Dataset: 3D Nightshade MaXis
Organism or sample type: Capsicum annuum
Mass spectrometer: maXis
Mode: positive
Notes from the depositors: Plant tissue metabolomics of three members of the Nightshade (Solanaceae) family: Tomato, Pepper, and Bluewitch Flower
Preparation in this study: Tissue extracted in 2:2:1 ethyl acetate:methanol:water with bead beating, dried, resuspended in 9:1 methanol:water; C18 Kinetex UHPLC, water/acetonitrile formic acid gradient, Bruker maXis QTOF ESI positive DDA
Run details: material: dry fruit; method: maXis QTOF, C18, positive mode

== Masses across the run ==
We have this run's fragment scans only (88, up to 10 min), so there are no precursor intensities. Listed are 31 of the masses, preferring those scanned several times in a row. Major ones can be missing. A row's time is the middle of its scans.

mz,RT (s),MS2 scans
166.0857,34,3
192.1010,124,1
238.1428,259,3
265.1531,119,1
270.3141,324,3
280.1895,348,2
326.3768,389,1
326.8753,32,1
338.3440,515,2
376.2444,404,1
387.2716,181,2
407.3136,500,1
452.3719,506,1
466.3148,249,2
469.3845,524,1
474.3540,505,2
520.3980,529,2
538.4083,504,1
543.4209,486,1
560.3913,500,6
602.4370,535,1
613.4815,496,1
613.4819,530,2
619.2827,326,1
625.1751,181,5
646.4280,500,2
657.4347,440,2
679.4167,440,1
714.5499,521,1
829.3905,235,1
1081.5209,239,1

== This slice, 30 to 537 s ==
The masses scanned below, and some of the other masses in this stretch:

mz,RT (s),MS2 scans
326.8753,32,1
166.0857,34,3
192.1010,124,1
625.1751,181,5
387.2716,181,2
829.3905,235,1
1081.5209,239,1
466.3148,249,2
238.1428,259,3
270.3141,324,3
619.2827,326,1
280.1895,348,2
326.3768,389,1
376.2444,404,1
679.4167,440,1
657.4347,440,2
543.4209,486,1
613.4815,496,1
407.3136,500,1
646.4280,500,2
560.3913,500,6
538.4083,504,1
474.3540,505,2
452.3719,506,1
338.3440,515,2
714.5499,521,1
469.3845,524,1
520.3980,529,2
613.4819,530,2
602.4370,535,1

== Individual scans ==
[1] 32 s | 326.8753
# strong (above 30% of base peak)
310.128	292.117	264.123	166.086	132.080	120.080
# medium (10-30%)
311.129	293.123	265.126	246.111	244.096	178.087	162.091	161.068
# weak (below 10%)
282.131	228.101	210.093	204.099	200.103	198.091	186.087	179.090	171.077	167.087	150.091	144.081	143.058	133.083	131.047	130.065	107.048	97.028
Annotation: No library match. No formula scored well.

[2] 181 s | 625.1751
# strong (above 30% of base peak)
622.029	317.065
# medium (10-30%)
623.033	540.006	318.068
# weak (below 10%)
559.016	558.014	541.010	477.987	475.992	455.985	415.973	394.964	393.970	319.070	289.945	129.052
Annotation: The ion is C28H33O16+. A better scan would help confirm this.

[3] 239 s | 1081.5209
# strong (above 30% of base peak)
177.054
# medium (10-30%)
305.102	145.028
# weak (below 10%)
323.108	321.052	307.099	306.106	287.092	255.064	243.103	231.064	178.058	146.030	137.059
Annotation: Best ion formula, uncertain: C54H81O22+. This ion alone may not settle the call. (p = 0.60).
Assigned peaks: 145.028 C9H5O2+ | 177.054 C10H9O3+ | 231.064 C13H11O4+ | 243.103 C15H15O3+ | 287.092 C16H15O5+ | 305.102 C16H17O6+

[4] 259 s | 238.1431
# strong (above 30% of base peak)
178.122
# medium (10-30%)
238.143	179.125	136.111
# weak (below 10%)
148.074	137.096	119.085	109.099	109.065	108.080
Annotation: Ion C13H20NO3+, likely [M+H]+ of C13H19NO3; structure open. (p = 0.86).
Assigned peaks: 109.065 C7H9O+ | 136.111 C9H14N+ | 178.122 C11H16NO+ (loss of C2H4O2) | 238.143 precursor

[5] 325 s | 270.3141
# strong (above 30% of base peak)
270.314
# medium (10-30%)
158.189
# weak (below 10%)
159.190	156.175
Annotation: [M]+ of C18H40N, probably Dimethyldioctylammonium, CCCCCCCC[N+](C)(C)CCCCCCCC. (p = 0.83).
Assigned peaks: 156.175 C10H22N+ | 158.189 C10H24N+ | 270.314 precursor
Possible structures for C18H40N [M]+ (probability): Dimethyldioctylammonium, CCCCCCCC[N+](C)(C)CCCCCCCC 83% | something else 17%

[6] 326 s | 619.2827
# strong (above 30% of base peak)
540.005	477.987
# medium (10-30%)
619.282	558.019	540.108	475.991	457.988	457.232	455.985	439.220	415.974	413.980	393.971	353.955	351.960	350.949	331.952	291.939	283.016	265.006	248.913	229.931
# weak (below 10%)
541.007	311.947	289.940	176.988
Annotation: The ion is C27H49NaO12P+. A better scan would help confirm this. Much of the strong signal is not assigned to this ion.

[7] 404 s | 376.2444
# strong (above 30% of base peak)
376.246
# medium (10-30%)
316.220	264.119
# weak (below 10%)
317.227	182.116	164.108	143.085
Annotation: Best ion formula, uncertain: C20H35NNaO4+. A better scan would help confirm this. (p = 0.89).
Assigned peaks: 143.085 C11H11+ | 164.108 C10H14NO+ | 264.119 C12H19NNaO4+ | 376.246 precursor

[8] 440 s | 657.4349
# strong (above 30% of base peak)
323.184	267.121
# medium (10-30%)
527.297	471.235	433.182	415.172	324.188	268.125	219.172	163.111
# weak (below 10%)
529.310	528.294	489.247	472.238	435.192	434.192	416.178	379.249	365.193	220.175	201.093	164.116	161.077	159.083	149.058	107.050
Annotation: Tentatively CC(C)(C)c1cc(CCC(=O)OCC(CO)(CO)COC(=O)CCc2cc(C(C)(C)C)c(O)c(C(C)(C)C)c2)cc(C(C)(C)C)c1O (C39H60O8, [M+H]+). (p = 0.65).
Assigned peaks: 107.050 C7H7O+ | 163.111 C11H15O+ | 267.121 C14H19O5+ | 323.184 C18H27O5+ | 415.172 C23H27O7+ | 433.182 C23H29O8+ | 471.235 C27H35O7+ | 527.297 C31H43O7+
Possible structures for C39H60O8 [M+H]+ (probability): CC(C)(C)c1cc(CCC(=O)OCC(CO)(CO)COC(=O)CCc2cc(C(C)(C)C)c(O)c(C(C)(C)C)c2)cc(C(C)(C)C)c1O 65% | CC(C)(C)c1cc(CCC(=O)OCC(C)(COC(=O)CCc2cc(C(C)(C)C)c(O)c(C(C)(C)C)c2)C(O)O)cc(C(C)(C)C)c1O 7% | something else 28%

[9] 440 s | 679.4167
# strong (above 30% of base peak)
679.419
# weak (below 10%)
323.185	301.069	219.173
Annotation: Elutes with scan 8, and together they fit one molecule, C39H60O8, as [M+H]+ there and [M+Na]+ here. So this ion is probably C39H60NaO8+.
Possible structures for C39H60O8 [M+Na]+ (probability): CC(C)(C)c1cc(CCC(=O)OCC(CO)(CO)COC(=O)CCc2cc(C(C)(C)C)c(O)c(C(C)(C)C)c2)cc(C(C)(C)C)c1O 40% | something else 60%

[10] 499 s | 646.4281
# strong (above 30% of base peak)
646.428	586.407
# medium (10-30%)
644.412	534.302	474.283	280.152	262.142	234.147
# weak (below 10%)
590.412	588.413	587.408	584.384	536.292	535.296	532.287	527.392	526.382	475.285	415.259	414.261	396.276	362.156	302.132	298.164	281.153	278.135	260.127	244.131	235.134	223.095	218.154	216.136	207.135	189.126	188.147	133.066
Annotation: Best ion formula, uncertain: C35H61NNaO8+. (p = 0.69).
Assigned peaks: 207.135 C11H20NaO2+ | 218.154 C14H20NO+ | 235.134 C14H19O3+ | 278.135 C13H21NNaO4+ | 362.156 C17H25NNaO6+ | 396.276 C22H38NO5+ | 414.261 C23H37NNaO4+ | 474.283 C25H41NNaO6+ | 532.287 C27H43NNaO8+ | 534.302 C27H45NNaO8+ | 586.407 C33H57NNaO6+ (loss of C2H4O2) | 646.428 precursor

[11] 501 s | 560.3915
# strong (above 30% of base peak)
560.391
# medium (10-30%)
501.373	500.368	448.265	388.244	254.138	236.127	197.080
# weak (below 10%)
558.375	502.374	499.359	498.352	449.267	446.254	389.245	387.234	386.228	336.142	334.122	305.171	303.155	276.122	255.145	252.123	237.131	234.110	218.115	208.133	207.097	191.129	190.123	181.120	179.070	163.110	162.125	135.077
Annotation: Ion C31H55NNaO6+, likely [M+Na]+ of C31H55NO6; structure open. (p = 0.84).
Assigned peaks: 162.125 C9H17NNa+ | 163.110 C9H16NaO+ | 179.070 C10H11O3+ | 181.120 C9H18NaO2+ | 190.123 C12H16NO+ | 208.133 C12H18NO2+ | 218.115 C11H17NNaO2+ | 303.155 C16H24NaO4+ | 305.171 C16H26NaO4+ | 336.142 C15H23NNaO6+ | 386.228 C21H33NNaO4+ | 388.244 C21H35NNaO4+ | 446.254 C23H37NNaO6+ | 448.265 C23H39NNaO6+ | 498.352 C29H49NNaO4+ (loss of C2H6O2) | 500.368 C29H51NNaO4+ (loss of C2H4O2) | 560.391 precursor

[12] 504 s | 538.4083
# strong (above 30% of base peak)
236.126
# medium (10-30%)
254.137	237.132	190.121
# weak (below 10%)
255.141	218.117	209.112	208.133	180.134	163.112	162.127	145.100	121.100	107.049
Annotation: Elutes with scan 11, and together they fit one molecule, C31H55NO6, as [M+Na]+ there and [M+H]+ here. So this ion is probably C31H56NO6+.
Assigned peaks: 107.049 C7H7O+ | 121.100 C9H13+ | 162.127 C11H16N+ | 163.112 C11H15O+ | 190.121 C12H16NO+ | 208.133 C12H18NO2+ | 218.117 C13H16NO2+ | 236.126 C13H18NO3+ | 254.137 C13H20NO4+

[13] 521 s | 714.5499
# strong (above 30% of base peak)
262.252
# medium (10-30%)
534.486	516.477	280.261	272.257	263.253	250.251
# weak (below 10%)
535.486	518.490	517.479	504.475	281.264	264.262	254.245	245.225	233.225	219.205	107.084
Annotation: A weak lead: HexCer 34:2;O3, C40H75NO9, [M+H]+. (p = 0.53).
Assigned peaks: 233.225 C17H29+ | 245.225 C18H29+ | 250.251 C17H32N+ | 262.252 C18H32N+ | 272.257 C16H34NO2+ | 504.475 C33H62NO2+ | 516.477 C34H62NO2+ | 518.490 C34H64NO2+ | 534.486 C34H64NO3+ | 535.486 C38H63O+

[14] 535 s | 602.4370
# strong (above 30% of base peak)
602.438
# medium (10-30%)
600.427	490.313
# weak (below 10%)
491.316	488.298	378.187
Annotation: Best ion formula, uncertain: C34H61NNaO6+. A better scan would help confirm this. (p = 0.89).
Assigned peaks: 378.187 C18H29NNaO6+ | 488.298 C26H43NNaO6+ | 490.313 C26H45NNaO6+ | 602.438 precursor

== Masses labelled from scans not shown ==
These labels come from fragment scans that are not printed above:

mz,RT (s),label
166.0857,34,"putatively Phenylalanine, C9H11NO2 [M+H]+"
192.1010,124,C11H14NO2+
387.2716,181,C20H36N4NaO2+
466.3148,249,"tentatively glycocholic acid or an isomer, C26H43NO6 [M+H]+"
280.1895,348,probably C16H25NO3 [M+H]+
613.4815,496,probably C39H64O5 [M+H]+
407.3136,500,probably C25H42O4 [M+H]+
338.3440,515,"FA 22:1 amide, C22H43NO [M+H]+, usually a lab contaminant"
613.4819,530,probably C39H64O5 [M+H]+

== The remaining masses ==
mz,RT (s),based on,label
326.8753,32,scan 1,unknown
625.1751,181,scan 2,probably C28H33O16+
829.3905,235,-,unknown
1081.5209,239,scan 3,tentatively C54H81O22+
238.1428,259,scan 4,probably C13H19NO3 [M+H]+
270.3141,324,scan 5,"likely Dimethyldioctylammonium, C18H40N [M]+, usually a lab contaminant"
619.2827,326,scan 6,probably C27H49NaO12P+ (the spectrum may be mixed)
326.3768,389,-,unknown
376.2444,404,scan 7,tentatively C20H35NNaO4+
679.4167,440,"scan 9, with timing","probably [M+Na]+ of the molecule that gives 657.4347 (C39H60O8), usually a lab contaminant"
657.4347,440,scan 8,"tentatively CC(C)(C)c1cc(CCC(=O)OCC(CO)(CO)COC(=O)CCc2cc(C(C)(C)C)c(O)c(C(C)(C)C)c2)cc(C(C)(C)C)c1O, C39H60O8 [M+H]+, usually a lab contaminant"
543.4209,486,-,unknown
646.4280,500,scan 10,tentatively C35H61NNaO8+
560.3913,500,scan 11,probably C31H55NO6 [M+Na]+
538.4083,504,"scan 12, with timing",probably [M+H]+ of the molecule that gives 560.3913 (C31H55NO6)
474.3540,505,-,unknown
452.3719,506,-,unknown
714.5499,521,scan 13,"tentatively HexCer 34:2;O3, C40H75NO9 [M+H]+"
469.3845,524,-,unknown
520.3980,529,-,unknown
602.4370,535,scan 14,tentatively C34H61NNaO6+

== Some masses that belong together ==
- At 440 s, 2 masses probably come from one molecule, tentatively CC(C)(C)c1cc(CCC(=O)OCC(CO)(CO)COC(=O)CCc2cc(C(C)(C)C)c(O)c(C(C)(C)C)c2)cc(C(C)(C)C)c1O (C39H60O8), usually a lab contaminant: 657.4347 [M+H]+ and 679.4167 [M+Na]+.
- At 500 s, 2 masses probably come from one molecule, C31H55NO6: 560.3913 [M+Na]+ and 538.4083 [M+H]+.